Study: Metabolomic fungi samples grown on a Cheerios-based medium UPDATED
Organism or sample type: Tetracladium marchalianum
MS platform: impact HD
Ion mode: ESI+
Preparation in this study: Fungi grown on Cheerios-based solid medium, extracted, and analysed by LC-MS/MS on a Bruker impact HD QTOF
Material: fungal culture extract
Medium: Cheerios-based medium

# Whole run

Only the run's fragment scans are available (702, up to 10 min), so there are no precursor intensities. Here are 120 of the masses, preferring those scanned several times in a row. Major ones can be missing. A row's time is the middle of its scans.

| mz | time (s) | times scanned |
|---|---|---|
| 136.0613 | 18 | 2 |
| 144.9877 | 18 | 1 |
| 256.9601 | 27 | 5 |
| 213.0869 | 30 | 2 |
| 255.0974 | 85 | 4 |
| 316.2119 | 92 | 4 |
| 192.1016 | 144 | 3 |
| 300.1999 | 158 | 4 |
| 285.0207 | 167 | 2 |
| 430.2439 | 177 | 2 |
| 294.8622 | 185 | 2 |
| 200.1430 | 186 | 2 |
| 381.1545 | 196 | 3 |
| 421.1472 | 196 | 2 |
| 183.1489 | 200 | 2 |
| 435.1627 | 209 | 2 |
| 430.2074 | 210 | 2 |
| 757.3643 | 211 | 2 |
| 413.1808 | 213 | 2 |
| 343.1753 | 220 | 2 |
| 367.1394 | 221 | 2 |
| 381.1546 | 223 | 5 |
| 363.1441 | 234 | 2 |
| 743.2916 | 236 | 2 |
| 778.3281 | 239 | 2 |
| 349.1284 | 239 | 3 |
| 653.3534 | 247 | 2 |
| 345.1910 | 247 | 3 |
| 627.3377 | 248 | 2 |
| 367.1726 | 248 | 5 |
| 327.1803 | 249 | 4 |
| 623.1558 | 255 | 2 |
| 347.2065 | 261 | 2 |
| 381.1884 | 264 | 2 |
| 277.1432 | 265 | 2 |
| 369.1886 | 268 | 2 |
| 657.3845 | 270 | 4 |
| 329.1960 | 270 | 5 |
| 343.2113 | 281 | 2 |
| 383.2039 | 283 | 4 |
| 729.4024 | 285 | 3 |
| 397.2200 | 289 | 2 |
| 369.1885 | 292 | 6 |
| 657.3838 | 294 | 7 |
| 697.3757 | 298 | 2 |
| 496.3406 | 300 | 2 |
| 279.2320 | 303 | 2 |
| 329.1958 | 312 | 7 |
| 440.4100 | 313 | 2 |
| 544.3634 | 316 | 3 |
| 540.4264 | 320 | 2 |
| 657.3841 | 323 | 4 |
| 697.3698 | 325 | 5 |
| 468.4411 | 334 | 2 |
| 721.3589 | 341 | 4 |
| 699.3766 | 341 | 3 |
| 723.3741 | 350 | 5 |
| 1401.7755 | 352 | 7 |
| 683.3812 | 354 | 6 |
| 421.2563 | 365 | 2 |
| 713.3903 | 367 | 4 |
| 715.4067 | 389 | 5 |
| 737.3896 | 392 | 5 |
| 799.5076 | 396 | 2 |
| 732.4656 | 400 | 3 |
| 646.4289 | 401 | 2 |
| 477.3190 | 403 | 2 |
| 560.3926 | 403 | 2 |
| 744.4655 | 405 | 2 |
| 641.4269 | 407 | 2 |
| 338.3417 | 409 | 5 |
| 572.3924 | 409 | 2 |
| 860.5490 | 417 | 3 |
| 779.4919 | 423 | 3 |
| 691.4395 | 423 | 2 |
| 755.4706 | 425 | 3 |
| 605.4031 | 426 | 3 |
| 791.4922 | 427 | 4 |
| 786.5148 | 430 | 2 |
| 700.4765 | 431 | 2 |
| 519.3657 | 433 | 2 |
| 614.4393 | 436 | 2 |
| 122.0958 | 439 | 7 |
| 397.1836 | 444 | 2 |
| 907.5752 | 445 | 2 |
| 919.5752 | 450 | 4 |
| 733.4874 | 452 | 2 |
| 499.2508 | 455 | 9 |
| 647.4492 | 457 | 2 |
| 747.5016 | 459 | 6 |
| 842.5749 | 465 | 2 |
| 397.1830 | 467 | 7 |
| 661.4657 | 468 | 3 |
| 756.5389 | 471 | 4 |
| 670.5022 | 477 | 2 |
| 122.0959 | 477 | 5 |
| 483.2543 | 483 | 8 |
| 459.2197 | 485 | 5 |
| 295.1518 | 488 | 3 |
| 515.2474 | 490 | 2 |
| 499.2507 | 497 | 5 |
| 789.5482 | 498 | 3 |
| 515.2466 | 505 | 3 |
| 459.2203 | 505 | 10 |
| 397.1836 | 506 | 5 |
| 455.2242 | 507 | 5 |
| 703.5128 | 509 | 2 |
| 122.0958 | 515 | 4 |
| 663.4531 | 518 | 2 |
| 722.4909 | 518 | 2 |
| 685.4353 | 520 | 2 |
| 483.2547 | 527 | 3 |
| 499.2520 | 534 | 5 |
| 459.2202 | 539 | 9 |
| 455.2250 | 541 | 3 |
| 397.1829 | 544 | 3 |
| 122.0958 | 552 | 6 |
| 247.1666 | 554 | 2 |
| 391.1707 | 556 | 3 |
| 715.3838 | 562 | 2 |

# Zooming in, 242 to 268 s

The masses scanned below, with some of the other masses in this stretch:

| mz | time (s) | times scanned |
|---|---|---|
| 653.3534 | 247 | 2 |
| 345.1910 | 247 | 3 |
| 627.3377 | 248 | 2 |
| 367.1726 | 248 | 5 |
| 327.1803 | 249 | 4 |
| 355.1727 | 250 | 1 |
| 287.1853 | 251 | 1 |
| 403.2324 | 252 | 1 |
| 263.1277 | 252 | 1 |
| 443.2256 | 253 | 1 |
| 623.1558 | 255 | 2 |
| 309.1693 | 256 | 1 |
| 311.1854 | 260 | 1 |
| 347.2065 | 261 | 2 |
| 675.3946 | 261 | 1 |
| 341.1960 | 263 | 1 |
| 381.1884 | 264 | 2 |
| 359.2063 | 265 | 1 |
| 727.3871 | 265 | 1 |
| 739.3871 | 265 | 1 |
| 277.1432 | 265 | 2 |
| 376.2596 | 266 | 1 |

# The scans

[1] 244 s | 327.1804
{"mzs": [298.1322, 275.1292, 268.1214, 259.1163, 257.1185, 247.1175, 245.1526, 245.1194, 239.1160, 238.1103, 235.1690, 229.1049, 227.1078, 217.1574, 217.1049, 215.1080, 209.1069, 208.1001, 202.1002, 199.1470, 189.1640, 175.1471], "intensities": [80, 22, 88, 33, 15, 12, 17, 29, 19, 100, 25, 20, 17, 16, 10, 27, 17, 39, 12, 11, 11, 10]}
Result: Composition C17H27O6+; not identified further. This scan alone may not settle the call. Some main peaks are unassigned, so the spectrum may be mixed.

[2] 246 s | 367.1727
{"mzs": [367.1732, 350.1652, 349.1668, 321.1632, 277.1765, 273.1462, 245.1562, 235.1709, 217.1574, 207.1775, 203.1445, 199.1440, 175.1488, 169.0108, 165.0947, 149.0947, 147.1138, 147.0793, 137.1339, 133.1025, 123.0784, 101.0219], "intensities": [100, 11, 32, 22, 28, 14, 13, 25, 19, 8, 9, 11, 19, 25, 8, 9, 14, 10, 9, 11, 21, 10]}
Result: Tentative composition C17H28NaO7+.

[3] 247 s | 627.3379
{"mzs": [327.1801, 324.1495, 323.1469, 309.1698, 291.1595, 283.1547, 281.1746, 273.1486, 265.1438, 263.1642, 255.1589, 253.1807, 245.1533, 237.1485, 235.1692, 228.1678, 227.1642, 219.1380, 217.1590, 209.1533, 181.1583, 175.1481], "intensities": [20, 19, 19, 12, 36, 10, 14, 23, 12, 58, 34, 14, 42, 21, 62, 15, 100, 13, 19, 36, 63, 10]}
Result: Formula candidates: C32H51O12+, score 0.71. If right, neutral C32H50O12, [M+H]+. Under C32H51O12+: peaks explained: 327.1801 C17H27O6+, 323.1469 C17H23O6+, 309.1698 C17H25O5+, 291.1595 C17H23O4+, 283.1547 C15H23O5+, 281.1746 C16H25O4+, 273.1486 C17H21O3+, 265.1438 C15H21O4+, 263.1642 C16H23O3+, 255.1589 C14H23O4+, 245.1533 C16H21O2+, 237.1485 C14H21O3+, 235.1692 C15H23O2+, 227.1642 C13H23O3+, 219.1380 C14H19O2+, 217.1590 C15H21O+, 209.1533 C13H21O2+, 181.1583 C12H21O+, 175.1481 C13H19+.

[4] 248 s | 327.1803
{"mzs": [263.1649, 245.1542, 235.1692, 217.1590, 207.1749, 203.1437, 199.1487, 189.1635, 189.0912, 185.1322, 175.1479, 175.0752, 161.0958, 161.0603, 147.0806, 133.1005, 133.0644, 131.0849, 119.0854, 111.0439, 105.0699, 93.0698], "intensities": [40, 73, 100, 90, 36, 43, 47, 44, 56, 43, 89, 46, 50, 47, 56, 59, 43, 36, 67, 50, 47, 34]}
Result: Likely formula C17H26O6 ([M+H]+, ion C17H27O6+).
Chance of each structure for C17H26O6 [M+H]+: 2-(1-carboxyundec-10-enyl)-5-oxooxolane-2-carboxylic acid, C=CCCCCCCCCC(C(=O)O)C1(C(=O)O)CCC(=O)O1 0.29; CCCCCCC1C=CC(C(C)C(=O)O)C(C(=O)O)C1C(=O)O 0.04; CCCCCCC1C=CC(CCC(=O)O)C(C(=O)O)C1C(=O)O 0.03; not listed 0.64
Assigned peaks: m/z 93.0698 C7H9+; m/z 105.0699 C8H9+; m/z 111.0439 C6H7O2+; m/z 119.0854 C9H11+; m/z 131.0849 C10H11+; m/z 133.0644 C9H9O+; m/z 133.1005 C10H13+; m/z 147.0806 C10H11O+; m/z 161.0603 C10H9O2+; m/z 161.0958 C11H13O+; m/z 175.0752 C11H11O2+; m/z 175.1479 C13H19+; m/z 185.1322 C14H17+; m/z 189.1635 C14H21+; m/z 199.1487 C15H19+; m/z 203.1437 C14H19O+; m/z 207.1749 C14H23O+; m/z 217.1590 C15H21O+; m/z 235.1692 C15H23O2+ loss of C2H4O4; m/z 245.1542 C16H21O2+; m/z 263.1649 C16H23O3+ loss of CH2O2 + H2O

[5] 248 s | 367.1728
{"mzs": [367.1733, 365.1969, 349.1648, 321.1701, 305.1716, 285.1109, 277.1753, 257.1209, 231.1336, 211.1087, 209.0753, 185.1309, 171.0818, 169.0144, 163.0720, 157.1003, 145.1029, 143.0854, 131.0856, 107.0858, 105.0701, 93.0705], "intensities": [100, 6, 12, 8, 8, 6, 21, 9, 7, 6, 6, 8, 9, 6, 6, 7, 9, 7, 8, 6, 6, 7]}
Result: Tentative composition C17H28NaO7+.
Assigned peaks: m/z 93.0705 C7H9+; m/z 105.0701 C8H9+; m/z 107.0858 C8H11+; m/z 131.0856 C10H11+; m/z 143.0854 C11H11+; m/z 157.1003 C12H13+; m/z 163.0720 C8H12NaO2+; m/z 277.1753 C15H26NaO3+ loss of C2H2O4; m/z 305.1716 C16H26NaO4+ loss of CH2O3; m/z 367.1733 precursor

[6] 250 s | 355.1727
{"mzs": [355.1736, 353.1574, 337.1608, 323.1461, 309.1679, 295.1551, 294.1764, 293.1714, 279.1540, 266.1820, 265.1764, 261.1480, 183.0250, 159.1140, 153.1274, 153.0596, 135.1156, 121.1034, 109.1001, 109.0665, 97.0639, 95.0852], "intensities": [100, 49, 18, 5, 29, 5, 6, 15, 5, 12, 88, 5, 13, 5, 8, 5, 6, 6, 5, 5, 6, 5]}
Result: Likely formula C16H28O7 ([M+Na]+, ion C16H28NaO7+). Class: Carboxylic acids and derivatives.
Chance of each structure for C16H28O7 [M+Na]+: 2-hydroxytridecane-1,2,3-tricarboxylic acid, CCCCCCCCCCC(C(=O)O)C(O)(CC(=O)O)C(=O)O 0.21; 2-hydroxy-2-[2-(8-methylnonoxy)-2-oxoethyl]butanedioic acid, CC(C)CCCCCCCOC(=O)CC(O)(CC(=O)O)C(=O)O 0.11; 2-hydroxy-11-methyldodecane-1,2,3-tricarboxylic acid, CC(C)CCCCCCCC(C(=O)O)C(O)(CC(=O)O)C(=O)O 0.04; 2-hydroxy-6,10-dimethylundecane-1,2,3-tricarboxylic acid, CC(C)CCCC(C)CCC(C(=O)O)C(O)(CC(=O)O)C(=O)O 0.03; not listed 0.61
Assigned peaks: m/z 95.0852 C7H11+; m/z 97.0639 C6H9O+; m/z 109.1001 C8H13+; m/z 135.1156 C10H15+; m/z 153.1274 C10H17O+; m/z 183.0250 C6H8NaO5+; m/z 261.1480 C16H21O3+; m/z 265.1764 C14H26NaO3+ loss of C2H2O4; m/z 293.1714 C15H26NaO4+ loss of CH2O3; m/z 309.1679 C15H26NaO5+ loss of CH2O2; m/z 323.1461 C15H24NaO6+ loss of CH4O; m/z 337.1608 C16H26NaO6+ loss of H2O; m/z 355.1736 precursor

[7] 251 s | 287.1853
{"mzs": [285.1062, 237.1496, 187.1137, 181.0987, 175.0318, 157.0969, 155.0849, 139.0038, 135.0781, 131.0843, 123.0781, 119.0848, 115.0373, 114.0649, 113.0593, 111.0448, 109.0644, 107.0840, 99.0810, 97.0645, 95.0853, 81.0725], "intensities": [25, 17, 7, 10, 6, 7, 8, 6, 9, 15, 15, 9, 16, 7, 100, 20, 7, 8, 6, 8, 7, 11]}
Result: Likely formula C15H26O5 ([M+H]+, ion C15H27O5+).
Assigned peaks: m/z 95.0853 C7H11+; m/z 97.0645 C6H9O+; m/z 99.0810 C6H11O+; m/z 109.0644 C7H9O+; m/z 113.0593 C6H9O2+; m/z 119.0848 C9H11+; m/z 131.0843 C10H11+; m/z 155.0849 C12H11+

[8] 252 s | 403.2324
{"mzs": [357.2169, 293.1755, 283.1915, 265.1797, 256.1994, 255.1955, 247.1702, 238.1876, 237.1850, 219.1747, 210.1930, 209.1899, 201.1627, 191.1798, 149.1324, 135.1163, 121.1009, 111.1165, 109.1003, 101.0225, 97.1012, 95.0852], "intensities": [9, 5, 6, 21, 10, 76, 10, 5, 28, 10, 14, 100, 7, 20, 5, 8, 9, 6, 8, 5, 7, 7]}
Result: Likely formula C20H34O8 ([M+H]+, ion C20H35O8+).
Chance of each structure for C20H34O8 [M+H]+: CCCCCCCCCCC(C(=O)O)C1(C(=O)OCC(O)CO)CCC(=O)O1 0.36; not listed 0.64
Assigned peaks: m/z 95.0852 C7H11+; m/z 97.1012 C7H13+; m/z 101.0225 C4H5O3+; m/z 109.1003 C8H13+; m/z 111.1165 C8H15+; m/z 121.1009 C9H13+; m/z 135.1163 C10H15+; m/z 149.1324 C11H17+; m/z 191.1798 C14H23+; m/z 201.1627 C15H21+; m/z 209.1899 C14H25O+; m/z 219.1747 C15H23O+; m/z 237.1850 C15H25O2+; m/z 255.1955 C15H27O3+; m/z 265.1797 C16H25O3+; m/z 293.1755 C17H25O4+

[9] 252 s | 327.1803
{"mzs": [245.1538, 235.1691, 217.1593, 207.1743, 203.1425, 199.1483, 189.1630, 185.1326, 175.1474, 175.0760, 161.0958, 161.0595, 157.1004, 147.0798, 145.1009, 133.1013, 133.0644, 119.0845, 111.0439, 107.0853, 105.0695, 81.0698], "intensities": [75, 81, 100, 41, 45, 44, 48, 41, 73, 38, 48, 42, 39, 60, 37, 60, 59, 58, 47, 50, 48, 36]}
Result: Likely formula C17H26O6 ([M+H]+, ion C17H27O6+).
Chance of each structure for C17H26O6 [M+H]+: 2-(1-carboxyundec-10-enyl)-5-oxooxolane-2-carboxylic acid, C=CCCCCCCCCC(C(=O)O)C1(C(=O)O)CCC(=O)O1 0.29; CCCCCCC1C=CC(C(C)C(=O)O)C(C(=O)O)C1C(=O)O 0.04; CCCCCCC1C=CC(CCC(=O)O)C(C(=O)O)C1C(=O)O 0.03; not listed 0.64
Assigned peaks: m/z 81.0698 C6H9+; m/z 105.0695 C8H9+; m/z 107.0853 C8H11+; m/z 111.0439 C6H7O2+; m/z 119.0845 C9H11+; m/z 133.0644 C9H9O+; m/z 133.1013 C10H13+; m/z 145.1009 C11H13+; m/z 147.0798 C10H11O+; m/z 157.1004 C12H13+; m/z 161.0595 C10H9O2+; m/z 161.0958 C11H13O+; m/z 175.1474 C13H19+; m/z 185.1326 C14H17+; m/z 189.1630 C14H21+; m/z 199.1483 C15H19+; m/z 203.1425 C14H19O+; m/z 207.1743 C14H23O+; m/z 217.1593 C15H21O+; m/z 235.1691 C15H23O2+ loss of C2H4O4; m/z 245.1538 C16H21O2+

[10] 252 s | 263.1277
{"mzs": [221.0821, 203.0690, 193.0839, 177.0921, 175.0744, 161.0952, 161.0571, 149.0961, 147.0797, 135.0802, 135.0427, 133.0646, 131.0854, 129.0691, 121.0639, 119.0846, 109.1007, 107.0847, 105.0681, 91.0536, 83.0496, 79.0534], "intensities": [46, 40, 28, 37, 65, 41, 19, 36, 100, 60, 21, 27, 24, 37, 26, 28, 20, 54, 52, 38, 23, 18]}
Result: Likely formula C15H18O4 ([M+H]+, ion C15H19O4+).
Chance of each structure for C15H18O4 [M+H]+: CC=CC(=O)C1C(=O)OC(C)(C=CC=CCC)C1=O 0.14; Cyclogregatin, CCC=CC=CC1(C)OC2=C(C(=O)CC(C)O2)C1=O 0.10; not listed 0.76
Assigned peaks: m/z 79.0534 C6H7+; m/z 83.0496 C5H7O+; m/z 91.0536 C7H7+; m/z 107.0847 C8H11+; m/z 109.1007 C8H13+; m/z 119.0846 C9H11+; m/z 121.0639 C8H9O+; m/z 129.0691 C10H9+; m/z 131.0854 C10H11+; m/z 133.0646 C9H9O+; m/z 135.0802 C9H11O+; m/z 147.0797 C10H11O+; m/z 149.0961 C10H13O+; m/z 161.0952 C11H13O+; m/z 175.0744 C11H11O2+ loss of C4H8O2; m/z 203.0690 C12H11O3+ loss of C3H8O

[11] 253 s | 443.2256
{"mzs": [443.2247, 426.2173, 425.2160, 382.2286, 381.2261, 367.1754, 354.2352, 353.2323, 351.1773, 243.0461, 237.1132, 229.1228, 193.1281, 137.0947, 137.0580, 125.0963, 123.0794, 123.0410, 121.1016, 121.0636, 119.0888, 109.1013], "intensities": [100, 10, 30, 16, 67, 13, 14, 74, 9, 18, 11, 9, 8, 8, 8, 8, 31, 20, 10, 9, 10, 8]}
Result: Low-mass fragments fit 125.0963 C8H13O+, 121.1016 C9H13+, 109.1013 C8H13+.

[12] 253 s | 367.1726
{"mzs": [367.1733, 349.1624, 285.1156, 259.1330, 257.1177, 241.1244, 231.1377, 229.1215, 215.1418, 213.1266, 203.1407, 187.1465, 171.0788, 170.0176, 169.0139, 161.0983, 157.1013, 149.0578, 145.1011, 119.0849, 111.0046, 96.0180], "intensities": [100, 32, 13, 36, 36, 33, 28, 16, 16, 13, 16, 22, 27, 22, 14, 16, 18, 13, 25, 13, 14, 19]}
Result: Tentative composition C17H28NaO7+.
Assigned peaks: m/z 111.0046 C3H4NaO3+; m/z 119.0849 C9H11+; m/z 145.1011 C11H13+; m/z 149.0578 C7H10NaO2+; m/z 157.1013 C12H13+; m/z 203.1407 C12H20NaO+; m/z 213.1266 C15H17O+; m/z 215.1418 C15H19O+; m/z 229.1215 C15H17O2+; m/z 231.1377 C15H19O2+; m/z 257.1177 C16H17O3+; m/z 259.1330 C16H19O3+; m/z 349.1624 C17H26NaO6+ loss of H2O; m/z 367.1733 precursor

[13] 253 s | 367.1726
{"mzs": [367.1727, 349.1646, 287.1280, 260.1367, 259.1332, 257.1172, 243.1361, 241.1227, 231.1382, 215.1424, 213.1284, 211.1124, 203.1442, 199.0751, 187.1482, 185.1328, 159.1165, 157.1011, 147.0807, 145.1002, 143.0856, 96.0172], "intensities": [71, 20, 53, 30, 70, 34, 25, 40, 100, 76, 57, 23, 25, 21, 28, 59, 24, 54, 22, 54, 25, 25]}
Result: Tentative composition C17H28NaO7+. This scan alone may not settle the call.
Assigned peaks: m/z 143.0856 C11H11+; m/z 145.1002 C11H13+; m/z 147.0807 C10H11O+; m/z 157.1011 C12H13+; m/z 159.1165 C12H15+; m/z 185.1328 C14H17+; m/z 187.1482 C14H19+; m/z 199.0751 C13H11O2+; m/z 211.1124 C15H15O+; m/z 215.1424 C15H19O+; m/z 231.1382 C15H19O2+; m/z 241.1227 C16H17O2+; m/z 257.1172 C16H17O3+; m/z 259.1332 C16H19O3+; m/z 367.1727 precursor

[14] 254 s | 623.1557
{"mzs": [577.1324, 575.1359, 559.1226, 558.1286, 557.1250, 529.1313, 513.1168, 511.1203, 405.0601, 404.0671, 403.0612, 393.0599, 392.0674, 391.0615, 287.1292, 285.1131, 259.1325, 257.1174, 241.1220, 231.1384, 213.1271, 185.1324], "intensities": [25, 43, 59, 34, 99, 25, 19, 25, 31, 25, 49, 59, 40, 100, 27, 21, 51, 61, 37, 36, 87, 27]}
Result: Formula candidates: C23H31N2O18+, score 0.15.

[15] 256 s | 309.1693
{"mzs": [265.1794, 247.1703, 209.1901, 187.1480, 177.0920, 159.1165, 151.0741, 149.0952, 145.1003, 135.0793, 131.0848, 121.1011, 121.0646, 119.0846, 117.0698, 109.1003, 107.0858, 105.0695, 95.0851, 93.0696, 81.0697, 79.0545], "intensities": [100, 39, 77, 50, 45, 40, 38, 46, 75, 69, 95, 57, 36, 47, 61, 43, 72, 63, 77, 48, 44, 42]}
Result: Composition C17H25O5+; not identified further.
Assigned peaks: m/z 79.0545 C6H7+; m/z 81.0697 C6H9+; m/z 93.0696 C7H9+; m/z 95.0851 C7H11+; m/z 105.0695 C8H9+; m/z 107.0858 C8H11+; m/z 109.1003 C8H13+; m/z 117.0698 C9H9+; m/z 119.0846 C9H11+; m/z 121.0646 C8H9O+; m/z 121.1011 C9H13+; m/z 131.0848 C10H11+; m/z 135.0793 C9H11O+; m/z 145.1003 C11H13+; m/z 149.0952 C10H13O+; m/z 151.0741 C9H11O2+; m/z 159.1165 C12H15+; m/z 187.1480 C14H19+; m/z 209.1901 C14H25O+ loss of C3O4; m/z 265.1794 C16H25O3+ loss of CO2

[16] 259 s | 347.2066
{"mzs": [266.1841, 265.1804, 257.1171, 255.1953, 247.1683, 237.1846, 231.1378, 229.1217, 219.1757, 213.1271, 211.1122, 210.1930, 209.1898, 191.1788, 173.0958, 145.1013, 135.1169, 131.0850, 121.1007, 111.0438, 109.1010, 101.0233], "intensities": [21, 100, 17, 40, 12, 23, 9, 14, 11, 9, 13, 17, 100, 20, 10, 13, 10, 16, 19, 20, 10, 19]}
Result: [M+H]+ of C17H30O7; a weak lead is 3-Hydroxytetradecane-1,3,4-tricarboxylate, CCCCCCCCCCC(C(=O)O)C(O)(CCC(=O)O)C(=O)O or something close to it.
Assigned peaks: m/z 101.0233 C4H5O3+; m/z 109.1010 C8H13+; m/z 111.0438 C6H7O2+; m/z 121.1007 C9H13+; m/z 131.0850 C10H11+; m/z 135.1169 C10H15+; m/z 145.1013 C11H13+; m/z 173.0958 C12H13O+; m/z 191.1788 C14H23+; m/z 209.1898 C14H25O+; m/z 213.1271 C15H17O+; m/z 229.1217 C15H17O2+; m/z 231.1378 C15H19O2+; m/z 237.1846 C15H25O2+; m/z 247.1683 C16H23O2+; m/z 255.1953 C15H27O3+ loss of C2H4O4; m/z 265.1804 C16H25O3+

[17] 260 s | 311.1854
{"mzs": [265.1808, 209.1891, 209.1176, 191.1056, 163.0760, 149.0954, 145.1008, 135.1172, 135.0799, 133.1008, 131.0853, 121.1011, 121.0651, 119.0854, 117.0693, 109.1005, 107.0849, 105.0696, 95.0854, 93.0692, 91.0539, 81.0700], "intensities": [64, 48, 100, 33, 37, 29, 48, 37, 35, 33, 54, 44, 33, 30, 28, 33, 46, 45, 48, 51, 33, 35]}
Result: Composition C17H27O5+; not identified further.
Assigned peaks: m/z 81.0700 C6H9+; m/z 91.0539 C7H7+; m/z 93.0692 C7H9+; m/z 95.0854 C7H11+; m/z 105.0696 C8H9+; m/z 107.0849 C8H11+; m/z 109.1005 C8H13+; m/z 117.0693 C9H9+; m/z 119.0854 C9H11+; m/z 121.0651 C8H9O+; m/z 121.1011 C9H13+; m/z 131.0853 C10H11+; m/z 133.1008 C10H13+; m/z 135.0799 C9H11O+; m/z 135.1172 C10H15+; m/z 145.1008 C11H13+; m/z 149.0954 C10H13O+; m/z 191.1056 C12H15O2+; m/z 209.1176 C12H17O3+; m/z 209.1891 C14H25O+

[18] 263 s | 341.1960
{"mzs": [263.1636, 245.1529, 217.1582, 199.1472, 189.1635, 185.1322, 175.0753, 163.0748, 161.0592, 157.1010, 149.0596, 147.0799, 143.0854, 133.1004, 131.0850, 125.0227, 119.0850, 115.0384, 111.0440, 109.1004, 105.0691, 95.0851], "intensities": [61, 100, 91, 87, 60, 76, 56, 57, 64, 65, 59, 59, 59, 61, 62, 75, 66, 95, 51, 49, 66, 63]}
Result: Likely formula C18H28O6 ([M+H]+, ion C18H29O6+).
Assigned peaks: m/z 95.0851 C7H11+; m/z 105.0691 C8H9+; m/z 109.1004 C8H13+; m/z 111.0440 C6H7O2+; m/z 115.0384 C5H7O3+; m/z 119.0850 C9H11+; m/z 125.0227 C6H5O3+; m/z 131.0850 C10H11+; m/z 133.1004 C10H13+; m/z 143.0854 C11H11+; m/z 147.0799 C10H11O+; m/z 149.0596 C9H9O2+; m/z 157.1010 C12H13+; m/z 161.0592 C10H9O2+; m/z 163.0748 C10H11O2+; m/z 175.0753 C11H11O2+; m/z 185.1322 C14H17+; m/z 189.1635 C14H21+; m/z 199.1472 C15H19+; m/z 217.1582 C15H21O+; m/z 245.1529 C16H21O2+; m/z 263.1636 C16H23O3+ loss of C2H6O3

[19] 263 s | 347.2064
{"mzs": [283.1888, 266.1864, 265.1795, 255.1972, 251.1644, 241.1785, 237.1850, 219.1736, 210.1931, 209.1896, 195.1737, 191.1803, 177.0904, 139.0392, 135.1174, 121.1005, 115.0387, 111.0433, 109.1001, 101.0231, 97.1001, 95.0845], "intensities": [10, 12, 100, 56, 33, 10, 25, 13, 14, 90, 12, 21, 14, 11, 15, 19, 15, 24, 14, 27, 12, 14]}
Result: [M+H]+ of C17H30O7; a weak lead is 3-Hydroxytetradecane-1,3,4-tricarboxylate, CCCCCCCCCCC(C(=O)O)C(O)(CCC(=O)O)C(=O)O or something close to it.
Assigned peaks: m/z 95.0845 C7H11+; m/z 97.1001 C7H13+; m/z 101.0231 C4H5O3+; m/z 109.1001 C8H13+; m/z 111.0433 C6H7O2+; m/z 115.0387 C5H7O3+; m/z 121.1005 C9H13+; m/z 135.1174 C10H15+; m/z 139.0392 C7H7O3+; m/z 177.0904 C11H13O2+; m/z 195.1737 C13H23O+; m/z 209.1896 C14H25O+; m/z 219.1736 C15H23O+; m/z 237.1850 C15H25O2+; m/z 241.1785 C14H25O3+; m/z 251.1644 C15H23O3+; m/z 265.1795 C16H25O3+; m/z 266.1864 C16H26O3+•; m/z 283.1888 C16H27O4+ loss of CH2O2 + H2O

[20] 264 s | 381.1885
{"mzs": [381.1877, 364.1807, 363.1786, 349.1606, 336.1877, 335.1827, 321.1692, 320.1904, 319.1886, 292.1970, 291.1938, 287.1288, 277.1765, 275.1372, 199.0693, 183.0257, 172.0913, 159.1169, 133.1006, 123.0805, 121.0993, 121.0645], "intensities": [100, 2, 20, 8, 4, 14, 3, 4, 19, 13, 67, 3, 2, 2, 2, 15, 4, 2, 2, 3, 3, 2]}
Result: Likely formula C18H30O7 ([M+Na]+, ion C18H30NaO7+).
Assigned peaks: m/z 183.0257 C6H8NaO5+; m/z 319.1886 C17H28NaO4+ loss of CH2O3; m/z 321.1692 C18H25O5+; m/z 335.1827 C17H28NaO5+ loss of CH2O2; m/z 349.1606 C17H26NaO6+ loss of CH4O; m/z 363.1786 C18H28NaO6+ loss of H2O; m/z 381.1877 precursor

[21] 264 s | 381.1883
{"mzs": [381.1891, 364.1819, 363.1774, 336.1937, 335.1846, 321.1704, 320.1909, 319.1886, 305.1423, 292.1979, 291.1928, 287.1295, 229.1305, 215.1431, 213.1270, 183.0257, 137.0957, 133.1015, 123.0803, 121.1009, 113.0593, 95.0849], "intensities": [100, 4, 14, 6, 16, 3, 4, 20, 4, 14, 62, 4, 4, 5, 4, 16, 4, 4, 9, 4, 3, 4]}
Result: Likely formula C18H30O7 ([M+Na]+, ion C18H30NaO7+).
Assigned peaks: m/z 95.0849 C7H11+; m/z 113.0593 C6H9O2+; m/z 121.1009 C9H13+; m/z 123.0803 C8H11O+; m/z 133.1015 C10H13+; m/z 137.0957 C9H13O+; m/z 183.0257 C6H8NaO5+; m/z 213.1270 C15H17O+; m/z 215.1431 C15H19O+; m/z 291.1928 C16H28NaO3+ loss of C2H2O4; m/z 319.1886 C17H28NaO4+ loss of CH2O3; m/z 321.1704 C18H25O5+; m/z 363.1774 C18H28NaO6+ loss of H2O; m/z 381.1891 precursor

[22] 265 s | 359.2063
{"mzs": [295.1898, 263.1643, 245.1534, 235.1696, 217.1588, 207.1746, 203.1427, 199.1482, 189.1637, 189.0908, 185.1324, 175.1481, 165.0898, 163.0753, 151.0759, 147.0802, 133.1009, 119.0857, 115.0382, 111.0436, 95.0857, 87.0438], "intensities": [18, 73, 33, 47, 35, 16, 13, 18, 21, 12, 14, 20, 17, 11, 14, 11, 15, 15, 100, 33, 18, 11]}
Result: Comes out with scan 20, and the two masses fit one molecule, C18H30O7, as [M+Na]+ there and [M+H]+ here. The ion is then C18H31O7+.
Assigned peaks: m/z 87.0438 C4H7O2+; m/z 95.0857 C7H11+; m/z 111.0436 C6H7O2+; m/z 115.0382 C5H7O3+; m/z 119.0857 C9H11+; m/z 133.1009 C10H13+; m/z 147.0802 C10H11O+; m/z 151.0759 C9H11O2+; m/z 163.0753 C10H11O2+; m/z 165.0898 C10H13O2+; m/z 175.1481 C13H19+; m/z 185.1324 C14H17+; m/z 189.0908 C12H13O2+; m/z 189.1637 C14H21+; m/z 199.1482 C15H19+; m/z 207.1746 C14H23O+; m/z 217.1588 C15H21O+; m/z 235.1696 C15H23O2+; m/z 245.1534 C16H21O2+; m/z 263.1643 C16H23O3+; m/z 295.1898 C17H27O4+ loss of CH2O2 + H2O

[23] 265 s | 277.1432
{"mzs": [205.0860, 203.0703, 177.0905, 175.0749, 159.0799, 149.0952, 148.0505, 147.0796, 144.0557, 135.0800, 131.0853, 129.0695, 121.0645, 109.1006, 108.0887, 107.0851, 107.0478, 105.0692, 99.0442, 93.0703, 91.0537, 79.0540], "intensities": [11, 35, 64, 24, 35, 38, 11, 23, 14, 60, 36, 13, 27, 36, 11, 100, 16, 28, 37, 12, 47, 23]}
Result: Composition C16H21O4+; not identified further.
Assigned peaks: m/z 79.0540 C6H7+; m/z 91.0537 C7H7+; m/z 93.0703 C7H9+; m/z 99.0442 C5H7O2+; m/z 105.0692 C8H9+; m/z 107.0851 C8H11+; m/z 109.1006 C8H13+; m/z 121.0645 C8H9O+; m/z 129.0695 C10H9+; m/z 131.0853 C10H11+; m/z 135.0800 C9H11O+; m/z 144.0557 C10H8O+•; m/z 147.0796 C10H11O+; m/z 149.0952 C10H13O+; m/z 159.0799 C11H11O+; m/z 175.0749 C11H11O2+; m/z 177.0905 C11H13O2+; m/z 203.0703 C12H11O3+ loss of C4H10O; m/z 205.0860 C12H13O3+ loss of C4H8O

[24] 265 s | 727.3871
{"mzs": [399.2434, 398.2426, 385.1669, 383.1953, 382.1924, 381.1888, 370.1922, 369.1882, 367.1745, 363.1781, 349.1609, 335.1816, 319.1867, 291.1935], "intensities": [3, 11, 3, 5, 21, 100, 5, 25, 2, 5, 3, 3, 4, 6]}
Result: Formula candidates: C32H59N2O16+, score 0.09.

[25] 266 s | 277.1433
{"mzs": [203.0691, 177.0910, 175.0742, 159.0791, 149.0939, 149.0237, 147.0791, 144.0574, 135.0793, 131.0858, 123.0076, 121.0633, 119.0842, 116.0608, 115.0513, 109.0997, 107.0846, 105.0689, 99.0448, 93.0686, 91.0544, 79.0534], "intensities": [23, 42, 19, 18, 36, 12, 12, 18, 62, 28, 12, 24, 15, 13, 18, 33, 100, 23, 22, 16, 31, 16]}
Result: Composition C16H21O4+; not identified further.
Assigned peaks: m/z 79.0534 C6H7+; m/z 91.0544 C7H7+; m/z 99.0448 C5H7O2+; m/z 105.0689 C8H9+; m/z 107.0846 C8H11+; m/z 116.0608 C9H8+•; m/z 131.0858 C10H11+; m/z 135.0793 C9H11O+; m/z 144.0574 C10H8O+•; m/z 149.0237 C8H5O3+; m/z 159.0791 C11H11O+; m/z 175.0742 C11H11O2+; m/z 177.0910 C11H13O2+; m/z 203.0691 C12H11O3+ loss of C4H10O

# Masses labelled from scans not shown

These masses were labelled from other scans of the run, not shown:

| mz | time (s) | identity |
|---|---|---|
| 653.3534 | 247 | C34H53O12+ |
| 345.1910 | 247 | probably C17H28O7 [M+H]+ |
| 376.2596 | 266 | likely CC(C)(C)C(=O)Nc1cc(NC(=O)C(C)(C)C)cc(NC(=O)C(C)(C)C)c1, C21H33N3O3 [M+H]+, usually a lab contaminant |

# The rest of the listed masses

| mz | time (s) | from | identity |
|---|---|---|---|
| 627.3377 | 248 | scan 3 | unknown |
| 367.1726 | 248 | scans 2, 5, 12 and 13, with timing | probably [M+Na]+ of the molecule that gives 345.1910 (C17H28O7) |
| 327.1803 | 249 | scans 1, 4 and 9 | probably C17H26O6 [M+H]+ |
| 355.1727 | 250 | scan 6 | probably C16H28O7 [M+Na]+ |
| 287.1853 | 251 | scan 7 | probably C15H26O5 [M+H]+ |
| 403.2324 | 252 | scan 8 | probably C20H34O8 [M+H]+ |
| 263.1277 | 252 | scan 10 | probably C15H18O4 [M+H]+ |
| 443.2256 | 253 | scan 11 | unknown |
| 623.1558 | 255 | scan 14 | unknown |
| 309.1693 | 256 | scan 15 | C17H25O5+ |
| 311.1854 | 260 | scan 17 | C17H27O5+ |
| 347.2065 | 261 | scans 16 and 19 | tentatively 3-Hydroxytetradecane-1,3,4-tricarboxylate or an isomer, C17H30O7 [M+H]+ |
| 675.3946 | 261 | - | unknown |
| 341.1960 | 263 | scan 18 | probably C18H28O6 [M+H]+ |
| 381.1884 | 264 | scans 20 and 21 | probably C18H30O7 [M+Na]+ |
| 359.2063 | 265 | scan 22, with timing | probably [M+H]+ of the molecule that gives 381.1884 (C18H30O7) |
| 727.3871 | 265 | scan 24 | unknown |
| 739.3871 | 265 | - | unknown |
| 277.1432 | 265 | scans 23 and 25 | C16H21O4+ |

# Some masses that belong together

- At 247 s, 2 masses probably come from one molecule, C17H28O7: 345.1910 [M+H]+ and 367.1726 [M+Na]+.
- At 264 s, 2 masses probably come from one molecule, C18H30O7: 381.1884 [M+Na]+ and 359.2063 [M+H]+.